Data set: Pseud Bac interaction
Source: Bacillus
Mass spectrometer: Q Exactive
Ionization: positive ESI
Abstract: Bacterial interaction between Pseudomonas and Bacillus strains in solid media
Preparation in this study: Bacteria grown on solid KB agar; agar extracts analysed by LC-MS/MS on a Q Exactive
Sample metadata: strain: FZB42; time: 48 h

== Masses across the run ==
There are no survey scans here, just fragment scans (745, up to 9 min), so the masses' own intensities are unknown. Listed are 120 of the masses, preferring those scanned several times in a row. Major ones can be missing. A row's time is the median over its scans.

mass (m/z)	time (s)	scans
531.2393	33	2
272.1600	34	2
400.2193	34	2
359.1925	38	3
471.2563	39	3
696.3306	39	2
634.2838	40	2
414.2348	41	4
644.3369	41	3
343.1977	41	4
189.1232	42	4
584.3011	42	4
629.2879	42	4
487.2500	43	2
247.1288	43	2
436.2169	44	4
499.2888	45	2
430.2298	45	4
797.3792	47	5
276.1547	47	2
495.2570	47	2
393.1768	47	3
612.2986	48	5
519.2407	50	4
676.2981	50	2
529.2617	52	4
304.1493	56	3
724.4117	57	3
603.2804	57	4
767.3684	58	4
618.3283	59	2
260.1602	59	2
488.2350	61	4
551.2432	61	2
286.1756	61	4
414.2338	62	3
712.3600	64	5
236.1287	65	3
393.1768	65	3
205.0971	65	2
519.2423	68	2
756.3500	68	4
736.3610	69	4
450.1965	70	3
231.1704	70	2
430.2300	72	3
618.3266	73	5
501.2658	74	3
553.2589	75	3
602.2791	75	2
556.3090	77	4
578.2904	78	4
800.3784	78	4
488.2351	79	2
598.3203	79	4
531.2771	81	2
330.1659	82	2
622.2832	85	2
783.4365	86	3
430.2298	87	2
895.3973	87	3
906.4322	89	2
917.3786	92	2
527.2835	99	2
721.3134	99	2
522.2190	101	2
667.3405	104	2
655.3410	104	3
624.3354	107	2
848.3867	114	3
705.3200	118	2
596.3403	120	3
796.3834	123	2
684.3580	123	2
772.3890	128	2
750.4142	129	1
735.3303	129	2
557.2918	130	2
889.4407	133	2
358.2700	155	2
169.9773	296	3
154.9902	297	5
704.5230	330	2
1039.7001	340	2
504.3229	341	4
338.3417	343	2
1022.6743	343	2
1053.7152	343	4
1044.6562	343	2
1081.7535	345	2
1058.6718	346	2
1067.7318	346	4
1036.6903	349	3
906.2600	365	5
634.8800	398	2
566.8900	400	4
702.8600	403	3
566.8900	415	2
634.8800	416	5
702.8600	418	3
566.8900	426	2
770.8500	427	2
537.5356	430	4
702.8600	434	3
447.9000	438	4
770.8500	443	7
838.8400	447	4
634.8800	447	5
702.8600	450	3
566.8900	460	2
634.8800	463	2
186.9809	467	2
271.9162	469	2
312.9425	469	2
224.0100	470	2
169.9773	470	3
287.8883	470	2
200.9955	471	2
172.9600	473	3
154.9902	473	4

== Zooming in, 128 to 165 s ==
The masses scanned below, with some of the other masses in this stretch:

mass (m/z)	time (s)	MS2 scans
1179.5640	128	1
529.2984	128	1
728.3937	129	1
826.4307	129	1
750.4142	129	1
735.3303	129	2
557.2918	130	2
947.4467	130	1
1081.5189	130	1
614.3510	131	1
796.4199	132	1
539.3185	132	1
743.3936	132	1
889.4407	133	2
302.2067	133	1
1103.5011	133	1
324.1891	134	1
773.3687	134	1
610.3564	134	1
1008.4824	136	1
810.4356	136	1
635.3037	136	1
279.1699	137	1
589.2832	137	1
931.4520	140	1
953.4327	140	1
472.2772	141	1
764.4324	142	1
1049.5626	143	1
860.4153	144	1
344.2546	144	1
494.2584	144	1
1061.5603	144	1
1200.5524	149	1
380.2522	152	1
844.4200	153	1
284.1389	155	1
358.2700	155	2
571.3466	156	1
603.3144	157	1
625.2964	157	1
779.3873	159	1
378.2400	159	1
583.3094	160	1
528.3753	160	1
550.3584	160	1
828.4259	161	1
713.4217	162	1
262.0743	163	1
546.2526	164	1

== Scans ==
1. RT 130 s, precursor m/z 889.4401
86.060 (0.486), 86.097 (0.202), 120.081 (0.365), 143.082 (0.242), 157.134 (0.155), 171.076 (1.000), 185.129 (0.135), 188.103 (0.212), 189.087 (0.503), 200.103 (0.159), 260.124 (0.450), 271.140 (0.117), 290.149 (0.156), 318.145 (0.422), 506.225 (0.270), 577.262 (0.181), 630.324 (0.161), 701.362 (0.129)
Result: Ion formula probably C40H61N10O13+. (p = 0.56).
Peaks: 318.145 C16H20N3O4+ | 290.149 C15H20N3O3+ | 271.140 C11H19N4O4+ | 260.124 C10H18N3O5+ | 200.103 C8H14N3O3+ | 189.087 C7H13N2O4+ | 188.103 C7H14N3O3+ | 185.129 C9H17N2O2+ | 171.076 C7H11N2O3+ | 157.134 C8H17N2O+ | 143.082 C6H11N2O2+ | 120.081 C8H10N+ | 86.097 C5H12N+ | 86.060 C4H8NO+

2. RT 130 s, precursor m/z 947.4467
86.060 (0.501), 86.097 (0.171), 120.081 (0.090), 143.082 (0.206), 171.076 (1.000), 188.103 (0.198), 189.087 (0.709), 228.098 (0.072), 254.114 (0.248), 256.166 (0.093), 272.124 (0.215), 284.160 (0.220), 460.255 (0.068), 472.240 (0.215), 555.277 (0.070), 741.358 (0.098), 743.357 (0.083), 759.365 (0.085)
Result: Tentatively CC(C)CC(NC(=O)CNC(=O)C1CC(O)CN1C(=O)C(NC(=O)CNC(=O)C1CC(O)CN1C(=O)C(Cc1ccccc1)NC(=O)CN)C(C)O)C(=O)N1CC(O)CC1C(=O)NCC(=O)O or a related isomer (C42H62N10O15, [M+H]+). (p = 0.56).
Peaks: 743.357 C31H51N8O13+ | 284.160 C13H22N3O4+ | 272.124 C11H18N3O5+ | 256.166 C12H22N3O3+ | 254.114 C11H16N3O4+ | 189.087 C7H13N2O4+ | 188.103 C7H14N3O3+ | 171.076 C7H11N2O3+ | 143.082 C6H11N2O2+ | 120.081 C8H10N+ | 86.097 C5H12N+ | 86.060 C4H8NO+

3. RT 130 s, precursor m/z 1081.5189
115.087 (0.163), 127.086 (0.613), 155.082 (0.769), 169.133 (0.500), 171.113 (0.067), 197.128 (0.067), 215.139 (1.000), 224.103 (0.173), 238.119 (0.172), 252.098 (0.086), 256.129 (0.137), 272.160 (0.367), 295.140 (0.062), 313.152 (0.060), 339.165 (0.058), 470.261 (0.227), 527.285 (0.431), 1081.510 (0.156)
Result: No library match. Formula: undetermined. Low-mass fragments fit 171.113 C8H15N2O2+, 155.082 C7H11N2O2+, 127.086 C6H11N2O+, 115.087 C5H11N2O+.

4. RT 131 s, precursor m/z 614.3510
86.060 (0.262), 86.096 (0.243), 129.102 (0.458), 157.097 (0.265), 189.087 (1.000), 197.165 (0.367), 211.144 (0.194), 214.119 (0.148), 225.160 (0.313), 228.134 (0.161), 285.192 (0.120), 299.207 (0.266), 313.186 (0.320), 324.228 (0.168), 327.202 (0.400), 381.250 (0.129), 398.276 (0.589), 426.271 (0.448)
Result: C27H48N7O9+; most likely C27H47N7O9 as [M+H]+. No structure assigned. (p = 0.90).
Peaks: 324.228 C17H30N3O3+ | 299.207 C14H27N4O3+ | 285.192 C13H25N4O3+ | 228.134 C10H18N3O3+ | 225.160 C12H21N2O2+ | 214.119 C9H16N3O3+ | 211.144 C11H19N2O2+ | 197.165 C11H21N2O+ | 189.087 C7H13N2O4+ | 157.097 C7H13N2O2+ | 129.102 C6H13N2O+ | 86.096 C5H12N+ | 86.060 C4H8NO+

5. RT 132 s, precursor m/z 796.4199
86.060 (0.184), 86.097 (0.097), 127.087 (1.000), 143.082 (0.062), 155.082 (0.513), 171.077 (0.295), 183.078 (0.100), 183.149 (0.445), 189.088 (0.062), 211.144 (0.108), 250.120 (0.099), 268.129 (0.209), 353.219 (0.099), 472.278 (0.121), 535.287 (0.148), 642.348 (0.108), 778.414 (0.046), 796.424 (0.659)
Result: C35H58N9O12+; most likely C35H57N9O12 as [M+H]+. No structure assigned. (p = 0.89).
Peaks: 796.424 C35H58N9O12+ (precursor) | 268.129 C12H18N3O4+ | 211.144 C11H19N2O2+ | 183.149 C10H19N2O+ | 171.077 C7H11N2O3+ | 155.082 C7H11N2O2+ | 143.082 C6H11N2O2+ | 127.087 C6H11N2O+ | 86.097 C5H12N+ | 86.060 C4H8NO+

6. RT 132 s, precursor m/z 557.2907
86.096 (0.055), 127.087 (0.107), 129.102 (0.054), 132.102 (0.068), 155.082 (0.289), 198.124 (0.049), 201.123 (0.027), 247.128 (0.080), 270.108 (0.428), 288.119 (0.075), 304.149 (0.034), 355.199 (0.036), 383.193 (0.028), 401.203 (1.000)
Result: C24H41N6O9+; most likely C24H40N6O9 as [M+H]+. No structure assigned. (p = 0.98). Likely class: Carboxylic acids and derivatives.
Peaks: 401.203 C17H29N4O7+ | 288.119 C11H18N3O6+ | 270.108 C11H16N3O5+ | 247.128 C10H19N2O5+ | 198.124 C9H16N3O2+ | 155.082 C7H11N2O2+ | 132.102 C6H14NO2+ | 129.102 C6H13N2O+ | 127.087 C6H11N2O+ | 86.096 C5H12N+

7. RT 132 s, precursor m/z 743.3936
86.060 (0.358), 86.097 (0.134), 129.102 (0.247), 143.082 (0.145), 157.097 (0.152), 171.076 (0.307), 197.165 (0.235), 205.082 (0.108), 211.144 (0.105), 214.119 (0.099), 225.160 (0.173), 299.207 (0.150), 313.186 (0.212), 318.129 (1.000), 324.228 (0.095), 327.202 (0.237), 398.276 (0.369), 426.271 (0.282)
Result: Ion formula probably C32H55N8O12+. (p = 0.68).
Peaks: 324.228 C17H30N3O3+ | 318.129 C12H20N3O7+ | 299.207 C14H27N4O3+ | 225.160 C12H21N2O2+ | 214.119 C9H16N3O3+ | 211.144 C11H19N2O2+ | 205.082 C7H13N2O5+ | 197.165 C11H21N2O+ | 171.076 C7H11N2O3+ | 157.097 C7H13N2O2+ | 143.082 C6H11N2O2+ | 129.102 C6H13N2O+ | 86.097 C5H12N+ | 86.060 C4H8NO+

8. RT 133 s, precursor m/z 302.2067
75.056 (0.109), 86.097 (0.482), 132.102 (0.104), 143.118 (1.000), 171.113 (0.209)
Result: C14H28N3O4+; most likely C14H27N3O4 as [M+H]+. No structure assigned. (p = 0.99).
Structure candidates for C14H27N3O4 [M+H]+, most likely first: Gly-Ile-Ile, CCC(C)C(NC(=O)C(NC(=O)CN)C(C)CC)C(=O)O (17%) | Gly-Leu-Ile, CCC(C)C(NC(=O)C(CC(C)C)NC(=O)CN)C(=O)O (5%) | Gly-Ile-Leu, CCC(C)C(NC(=O)CN)C(=O)NC(CC(C)C)C(=O)O (4%) | none of these (74%)
Peaks: 171.113 C8H15N2O2+ | 143.118 C7H15N2O+ | 132.102 C6H14NO2+ | 86.097 C5H12N+ | 75.056 C2H7N2O+

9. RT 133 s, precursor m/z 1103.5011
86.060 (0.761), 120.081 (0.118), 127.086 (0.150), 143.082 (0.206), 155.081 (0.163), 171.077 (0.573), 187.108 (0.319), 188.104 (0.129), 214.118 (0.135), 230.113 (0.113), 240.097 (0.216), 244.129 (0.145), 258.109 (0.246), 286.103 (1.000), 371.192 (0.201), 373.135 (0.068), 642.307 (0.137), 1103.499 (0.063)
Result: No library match. Formula: undetermined. Low-mass fragments fit 171.077 C7H11N2O3+, 155.081 C7H11N2O2+, 143.082 C6H11N2O2+, 127.086 C6H11N2O+, 120.081 C8H10N+, 86.060 C4H8NO+.

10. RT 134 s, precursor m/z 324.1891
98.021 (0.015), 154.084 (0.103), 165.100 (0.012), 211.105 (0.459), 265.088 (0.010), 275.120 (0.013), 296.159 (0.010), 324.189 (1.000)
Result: Elutes with scan 8, and the two masses fit one molecule, C14H27N3O4, as [M+H]+ there and [M+Na]+ here. That would make the ion C14H27N3NaO4+.
Peaks: 324.189 C14H27N3NaO4+ (precursor) | 211.105 C8H16N2NaO3+ | 154.084 C6H13NNaO2+

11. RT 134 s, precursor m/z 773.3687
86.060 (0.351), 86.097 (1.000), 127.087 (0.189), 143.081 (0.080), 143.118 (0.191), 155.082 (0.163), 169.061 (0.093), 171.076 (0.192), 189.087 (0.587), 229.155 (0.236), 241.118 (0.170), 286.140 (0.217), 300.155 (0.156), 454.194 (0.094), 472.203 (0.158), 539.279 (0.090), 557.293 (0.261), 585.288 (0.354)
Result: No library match. Formula: undetermined. Low-mass fragments fit 171.076 C7H11N2O3+, 169.061 C7H9N2O3+, 155.082 C7H11N2O2+, 143.118 C7H15N2O+, 143.081 C6H11N2O2+, 127.087 C6H11N2O+, 86.097 C5H12N+, 86.060 C4H8NO+. Possible markers: 86.097 (leucine or isoleucine immonium).

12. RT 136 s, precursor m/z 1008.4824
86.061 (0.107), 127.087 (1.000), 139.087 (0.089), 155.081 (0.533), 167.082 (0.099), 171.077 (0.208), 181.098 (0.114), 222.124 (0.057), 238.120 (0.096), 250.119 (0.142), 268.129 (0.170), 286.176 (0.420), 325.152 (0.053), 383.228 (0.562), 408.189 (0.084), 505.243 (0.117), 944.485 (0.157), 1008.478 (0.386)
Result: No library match. Formula: undetermined. Low-mass fragments fit 171.077 C7H11N2O3+, 155.081 C7H11N2O2+, 139.087 C7H11N2O+, 127.087 C6H11N2O+, 86.061 C4H8NO+.

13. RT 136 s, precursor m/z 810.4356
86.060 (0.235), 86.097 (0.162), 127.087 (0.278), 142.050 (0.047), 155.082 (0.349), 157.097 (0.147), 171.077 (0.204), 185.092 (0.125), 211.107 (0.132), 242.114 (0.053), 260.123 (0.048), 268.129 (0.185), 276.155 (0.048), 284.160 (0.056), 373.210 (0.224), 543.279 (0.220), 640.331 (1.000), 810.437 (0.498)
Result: Ion formula probably C36H60N9O12+. This ion alone may not settle the call. (p = 0.57).
Peaks: 810.437 C36H60N9O12+ (precursor) | 373.210 C17H25N8O2+ | 284.160 C13H22N3O4+ | 276.155 C11H22N3O5+ | 268.129 C12H18N3O4+ | 260.123 C10H18N3O5+ | 242.114 C10H16N3O4+ | 211.107 C10H15N2O3+ | 185.092 C8H13N2O3+ | 171.077 C7H11N2O3+ | 157.097 C7H13N2O2+ | 155.082 C7H11N2O2+ | 142.050 C6H8NO3+ | 127.087 C6H11N2O+ | 86.097 C5H12N+ | 86.060 C4H8NO+

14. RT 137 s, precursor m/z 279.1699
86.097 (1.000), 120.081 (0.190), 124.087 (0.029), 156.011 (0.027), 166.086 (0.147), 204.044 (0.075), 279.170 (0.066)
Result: Tentatively H-Leu-Phe-OH, CC(C)CC(N)C(=O)NC(Cc1ccccc1)C(=O)O or a related isomer (C15H22N2O3, [M+H]+). (p = 0.52).
Peaks: 279.170 C15H23N2O3+ (precursor) | 166.086 C9H12NO2+ | 120.081 C8H10N+ | 86.097 C5H12N+

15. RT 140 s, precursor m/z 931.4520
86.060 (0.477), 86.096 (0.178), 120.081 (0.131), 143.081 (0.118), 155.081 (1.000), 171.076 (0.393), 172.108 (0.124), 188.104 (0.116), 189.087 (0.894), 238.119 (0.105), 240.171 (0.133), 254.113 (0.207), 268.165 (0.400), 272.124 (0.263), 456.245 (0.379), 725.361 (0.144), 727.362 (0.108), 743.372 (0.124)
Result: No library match. Formula: undetermined. Low-mass fragments fit 172.108 C7H14N3O2+, 171.076 C7H11N2O3+, 155.081 C7H11N2O2+, 143.081 C6H11N2O2+, 120.081 C8H10N+, 86.096 C5H12N+, 86.060 C4H8NO+. Possible markers: 86.096 (leucine or isoleucine immonium).

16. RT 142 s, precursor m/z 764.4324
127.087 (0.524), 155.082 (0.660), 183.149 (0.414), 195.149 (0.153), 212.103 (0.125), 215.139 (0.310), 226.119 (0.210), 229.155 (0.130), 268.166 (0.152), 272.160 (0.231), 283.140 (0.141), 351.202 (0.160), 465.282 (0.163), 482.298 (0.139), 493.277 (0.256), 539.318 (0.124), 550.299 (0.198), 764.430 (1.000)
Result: Ion formula probably C35H58N9O10+. (p = 0.77).
Structure candidates for C35H57N9O10 [M+H]+, most likely first: CCC(C)C(NC(=O)C1CCCN1C(=O)CNC(=O)C(C)NC(=O)C1CCCN1C(=O)CN)C(=O)NCC(=O)N1CCCC1C(=O)NC(C(=O)O)C(C)C (19%) | CC(C)CC(NC(=O)C1CCCN1C(=O)CNC(=O)C(C)NC(=O)C1CCCN1C(=O)CN)C(=O)NCC(=O)N1CCCC1C(=O)NC(C(=O)O)C(C)C (in silico) (7%) | none of these (74%)
Peaks: 764.430 C35H58N9O10+ (precursor) | 550.299 C25H40N7O7+ | 539.318 C25H43N6O7+ | 272.160 C12H22N3O4+ | 268.166 C13H22N3O3+ | 229.155 C11H21N2O3+ | 226.119 C10H16N3O3+ | 215.139 C10H19N2O3+ | 212.103 C9H14N3O3+ | 195.149 C11H19N2O+ | 183.149 C10H19N2O+ | 155.082 C7H11N2O2+ | 127.087 C6H11N2O+

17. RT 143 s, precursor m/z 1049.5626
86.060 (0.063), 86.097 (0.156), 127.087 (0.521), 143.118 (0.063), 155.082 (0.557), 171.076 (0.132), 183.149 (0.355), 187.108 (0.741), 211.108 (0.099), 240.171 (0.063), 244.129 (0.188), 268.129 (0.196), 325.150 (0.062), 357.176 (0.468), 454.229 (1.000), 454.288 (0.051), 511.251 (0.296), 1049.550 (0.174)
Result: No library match. Formula: undetermined. Low-mass fragments fit 171.076 C7H11N2O3+, 155.082 C7H11N2O2+, 143.118 C7H15N2O+, 127.087 C6H11N2O+, 86.097 C5H12N+, 86.060 C4H8NO+. Possible markers: 86.097 (leucine or isoleucine immonium).

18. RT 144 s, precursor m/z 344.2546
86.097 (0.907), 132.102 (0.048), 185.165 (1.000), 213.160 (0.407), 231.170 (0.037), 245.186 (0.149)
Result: Tentatively Val-Leu-Ile, CCC(C)C(NC(=O)C(CC(C)C)NC(=O)C(N)C(C)C)C(=O)O or a related isomer (C17H33N3O4, [M+H]+). (p = 0.51).
Peaks: 245.186 C12H25N2O3+ (loss of C5H9NO) | 213.160 C11H21N2O2+ | 185.165 C10H21N2O+ | 132.102 C6H14NO2+ | 86.097 C5H12N+

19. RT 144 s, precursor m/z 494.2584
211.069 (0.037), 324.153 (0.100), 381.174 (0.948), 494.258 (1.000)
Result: C21H37N5NaO7+; most likely C21H37N5O7 as [M+Na]+. No structure assigned. (p = 0.99).
Peaks: 494.258 C21H37N5NaO7+ (precursor) | 381.174 C15H26N4NaO6+

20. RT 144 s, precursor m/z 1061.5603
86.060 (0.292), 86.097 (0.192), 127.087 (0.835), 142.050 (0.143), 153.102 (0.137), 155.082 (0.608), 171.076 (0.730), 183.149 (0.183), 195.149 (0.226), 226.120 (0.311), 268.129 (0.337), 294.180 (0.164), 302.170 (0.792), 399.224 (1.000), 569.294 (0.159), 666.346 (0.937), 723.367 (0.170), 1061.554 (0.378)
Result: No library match. Formula: undetermined. Low-mass fragments fit 171.076 C7H11N2O3+, 155.082 C7H11N2O2+, 153.102 C8H13N2O+, 142.050 C6H8NO3+, 127.087 C6H11N2O+, 86.097 C5H12N+, 86.060 C4H8NO+. Possible markers: 86.097 (leucine or isoleucine immonium).

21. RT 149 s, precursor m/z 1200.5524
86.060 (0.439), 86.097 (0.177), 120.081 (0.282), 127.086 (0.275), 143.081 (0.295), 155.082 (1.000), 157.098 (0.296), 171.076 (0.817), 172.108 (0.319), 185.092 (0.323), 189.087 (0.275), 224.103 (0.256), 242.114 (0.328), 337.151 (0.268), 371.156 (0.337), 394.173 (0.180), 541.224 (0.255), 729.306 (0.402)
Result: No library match. Formula: undetermined. Low-mass fragments fit 172.108 C7H14N3O2+, 171.076 C7H11N2O3+, 157.098 C7H13N2O2+, 155.082 C7H11N2O2+, 143.081 C6H11N2O2+, 127.086 C6H11N2O+, 120.081 C8H10N+, 86.097 C5H12N+, 86.060 C4H8NO+. Possible markers: 120.081 (phenylalanine immonium), 86.097 (leucine or isoleucine immonium).

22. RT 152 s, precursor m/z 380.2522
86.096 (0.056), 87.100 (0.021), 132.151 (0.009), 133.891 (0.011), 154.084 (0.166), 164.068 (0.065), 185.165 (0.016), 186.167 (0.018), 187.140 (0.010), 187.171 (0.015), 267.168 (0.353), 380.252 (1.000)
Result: C18H35N3NaO4+; most likely C18H35N3O4 as [M+Na]+. No structure assigned. (p = 0.98).
Structure candidates for C18H35N3O4 [M+Na]+, most likely first: Leu-Ile-Ile, CCC(C)C(NC(=O)C(NC(=O)C(N)CC(C)C)C(C)CC)C(=O)O (4%) | Leu-Leu-Ile, CCC(C)C(NC(=O)C(CC(C)C)NC(=O)C(N)CC(C)C)C(=O)O (4%) | Leu-leu-leu, CC(C)CC(N)C(=O)NC(CC(C)C)C(=O)NC(CC(C)C)C(=O)O (4%) | Ile-Leu-Ile, CCC(C)C(N)C(=O)NC(CC(C)C)C(=O)NC(C(=O)O)C(C)CC (3%) | none of these (85%)
Peaks: 380.252 C18H35N3NaO4+ (precursor) | 267.168 C12H24N2NaO3+ | 185.165 C10H21N2O+ | 164.068 C7H11NNaO2+ | 154.084 C6H13NNaO2+ | 86.096 C5H12N+

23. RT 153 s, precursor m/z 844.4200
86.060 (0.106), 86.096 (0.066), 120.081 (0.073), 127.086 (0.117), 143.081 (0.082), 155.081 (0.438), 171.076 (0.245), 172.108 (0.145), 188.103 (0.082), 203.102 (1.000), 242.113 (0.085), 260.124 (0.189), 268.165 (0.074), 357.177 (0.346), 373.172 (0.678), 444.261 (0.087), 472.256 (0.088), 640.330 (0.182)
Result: Ion formula probably C39H58N9O12+. (p = 0.53).
Peaks: 640.330 C28H46N7O10+ | 268.165 C13H22N3O3+ | 260.124 C10H18N3O5+ | 242.113 C10H16N3O4+ | 203.102 C8H15N2O4+ | 188.103 C7H14N3O3+ | 172.108 C7H14N3O2+ | 171.076 C7H11N2O3+ | 155.081 C7H11N2O2+ | 143.081 C6H11N2O2+ | 127.086 C6H11N2O+ | 120.081 C8H10N+ | 86.096 C5H12N+ | 86.060 C4H8NO+

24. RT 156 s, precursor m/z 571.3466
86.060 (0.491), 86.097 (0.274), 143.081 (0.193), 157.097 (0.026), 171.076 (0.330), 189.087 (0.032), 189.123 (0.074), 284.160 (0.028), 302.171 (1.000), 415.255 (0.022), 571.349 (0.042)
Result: Ion formula probably C26H47N6O8+. (p = 0.73).
Peaks: 571.349 C26H47N6O8+ (precursor) | 302.171 C13H24N3O5+ | 189.123 C8H17N2O3+ | 171.076 C7H11N2O3+ | 143.081 C6H11N2O2+ | 86.097 C5H12N+ | 86.060 C4H8NO+

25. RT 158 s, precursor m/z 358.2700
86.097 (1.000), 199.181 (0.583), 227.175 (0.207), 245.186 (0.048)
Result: Comes out with scan 22, and together they fit one molecule, C18H35N3O4, as [M+Na]+ there and [M+H]+ here. So this ion is probably C18H36N3O4+.
Structure candidates for C18H35N3O4 [M+H]+, most likely first: Leu-leu-leu, CC(C)CC(N)C(=O)NC(CC(C)C)C(=O)NC(CC(C)C)C(=O)O (15%) | Ile-Ile-Ile, CCC(C)C(N)C(=O)NC(C(=O)NC(C(=O)O)C(C)CC)C(C)CC (4%) | none of these (81%)
Peaks: 245.186 C12H25N2O3+ | 227.175 C12H23N2O2+ | 199.181 C11H23N2O+ | 86.097 C5H12N+

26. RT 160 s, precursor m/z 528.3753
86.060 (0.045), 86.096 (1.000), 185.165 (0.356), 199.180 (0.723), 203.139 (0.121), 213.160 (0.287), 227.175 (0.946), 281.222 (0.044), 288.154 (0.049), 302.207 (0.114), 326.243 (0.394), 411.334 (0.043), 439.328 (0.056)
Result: C26H50N5O6+; most likely C26H49N5O6 as [M+H]+. No structure assigned. (p = 0.99).
Peaks: 439.328 C23H43N4O4+ (loss of C3H7NO2) | 326.243 C17H32N3O3+ | 302.207 C14H28N3O4+ | 288.154 C12H22N3O5+ | 281.222 C16H29N2O2+ | 227.175 C12H23N2O2+ | 213.160 C11H21N2O2+ | 203.139 C9H19N2O3+ | 199.180 C11H23N2O+ | 185.165 C10H21N2O+ | 86.096 C5H12N+ | 86.060 C4H8NO+

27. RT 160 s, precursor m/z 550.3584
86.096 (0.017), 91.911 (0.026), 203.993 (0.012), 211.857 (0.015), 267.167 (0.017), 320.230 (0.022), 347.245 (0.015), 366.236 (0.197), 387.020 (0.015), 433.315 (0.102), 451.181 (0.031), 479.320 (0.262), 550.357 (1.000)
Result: Elutes with scan 26, and the two masses fit one molecule, C26H49N5O6, as [M+H]+ there and [M+Na]+ here. The ion is then C26H49N5NaO6+.
Peaks: 550.357 C26H49N5NaO6+ (precursor) | 479.320 C23H44N4NaO5+ (loss of C3H5NO) | 433.315 C22H42N4NaO3+ | 347.245 C19H31N4O2+ | 267.167 C9H23N4O5+ | 86.096 C5H12N+

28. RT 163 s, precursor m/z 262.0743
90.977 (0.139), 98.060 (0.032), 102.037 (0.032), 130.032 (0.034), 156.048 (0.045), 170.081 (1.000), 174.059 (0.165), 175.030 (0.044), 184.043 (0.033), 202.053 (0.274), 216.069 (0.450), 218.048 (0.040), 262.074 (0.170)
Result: Ion formula probably C10H16NO5S+. (p = 0.75).
Peaks: 262.074 C10H16NO5S+ (precursor) | 218.048 C8H12NO4S+ (loss of C2H4O) | 216.069 C9H14NO3S+ (loss of CH2O2) | 202.053 C8H12NO3S+ (loss of C2H4O2) | 174.059 C7H12NO2S+ (loss of C3H4O3) | 170.081 C8H12NO3+ (loss of C2H4O2S) | 156.048 C7H10NOS+

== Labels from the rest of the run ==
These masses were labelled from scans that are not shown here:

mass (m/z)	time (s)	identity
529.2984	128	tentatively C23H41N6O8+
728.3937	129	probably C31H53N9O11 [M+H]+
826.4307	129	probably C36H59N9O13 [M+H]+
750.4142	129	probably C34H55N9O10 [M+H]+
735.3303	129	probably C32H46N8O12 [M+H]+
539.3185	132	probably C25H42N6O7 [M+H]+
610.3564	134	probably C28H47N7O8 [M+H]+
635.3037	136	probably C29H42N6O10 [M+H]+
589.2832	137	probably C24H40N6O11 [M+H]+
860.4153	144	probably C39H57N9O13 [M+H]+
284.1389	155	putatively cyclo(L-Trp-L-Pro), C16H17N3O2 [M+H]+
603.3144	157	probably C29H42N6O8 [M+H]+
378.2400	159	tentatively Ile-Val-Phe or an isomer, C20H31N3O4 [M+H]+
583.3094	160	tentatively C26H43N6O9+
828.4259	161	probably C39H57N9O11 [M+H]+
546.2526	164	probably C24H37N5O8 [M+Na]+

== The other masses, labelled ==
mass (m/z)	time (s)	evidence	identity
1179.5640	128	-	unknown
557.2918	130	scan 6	probably C24H40N6O9 [M+H]+
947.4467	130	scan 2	tentatively CC(C)CC(NC(=O)CNC(=O)C1CC(O)CN1C(=O)C(NC(=O)CNC(=O)C1CC(O)CN1C(=O)C(Cc1ccccc1)NC(=O)CN)C(C)O)C(=O)N1CC(O)CC1C(=O)NCC(=O)O or an isomer, C42H62N10O15 [M+H]+
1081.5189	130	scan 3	unknown
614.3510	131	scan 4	probably C27H47N7O9 [M+H]+
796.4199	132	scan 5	probably C35H57N9O12 [M+H]+
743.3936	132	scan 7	tentatively C32H55N8O12+
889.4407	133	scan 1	tentatively C40H61N10O13+
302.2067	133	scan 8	probably C14H27N3O4 [M+H]+
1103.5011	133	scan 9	unknown
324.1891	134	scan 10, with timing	probably [M+Na]+ of the molecule that gives 302.2067 (C14H27N3O4)
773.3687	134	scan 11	unknown
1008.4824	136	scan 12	unknown
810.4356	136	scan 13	tentatively C36H60N9O12+
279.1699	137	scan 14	tentatively H-Leu-Phe-OH or an isomer, C15H22N2O3 [M+H]+
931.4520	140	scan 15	unknown
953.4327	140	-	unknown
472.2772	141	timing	probably [M+H]+ of the molecule that gives 494.2584 (C21H37N5O7)
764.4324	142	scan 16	tentatively C35H58N9O10+
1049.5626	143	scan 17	unknown
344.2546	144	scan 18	tentatively Val-Leu-Ile or an isomer, C17H33N3O4 [M+H]+
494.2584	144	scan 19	probably C21H37N5O7 [M+Na]+
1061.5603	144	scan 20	unknown
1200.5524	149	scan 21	unknown
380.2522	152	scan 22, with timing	probably [M+Na]+ of the molecule that gives 358.2700 (C18H35N3O4)
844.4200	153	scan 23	tentatively C39H58N9O12+
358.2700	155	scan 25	probably C18H35N3O4 [M+H]+
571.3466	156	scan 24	tentatively C26H47N6O8+
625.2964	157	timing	probably [M+Na]+ of the molecule that gives 603.3144 (C29H42N6O8)
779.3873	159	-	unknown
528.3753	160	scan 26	probably C26H49N5O6 [M+H]+
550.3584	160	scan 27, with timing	probably [M+Na]+ of the molecule that gives 528.3753 (C26H49N5O6)
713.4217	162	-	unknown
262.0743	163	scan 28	tentatively C10H16NO5S+

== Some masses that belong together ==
- At 133 s, 2 masses probably come from one molecule, C14H27N3O4: 302.2067 [M+H]+ and 324.1891 [M+Na]+.
- At 144 s, 2 masses probably come from one molecule, C21H37N5O7: 494.2584 [M+Na]+ and 472.2772 [M+H]+.
- At 155 s, 2 masses probably come from one molecule, C18H35N3O4: 358.2700 [M+H]+ and 380.2522 [M+Na]+.
- At 157 s, 2 masses probably come from one molecule, C29H42N6O8: 603.3144 [M+H]+ and 625.2964 [M+Na]+.
- At 160 s, 2 masses probably come from one molecule, C26H49N5O6: 528.3753 [M+H]+ and 550.3584 [M+Na]+.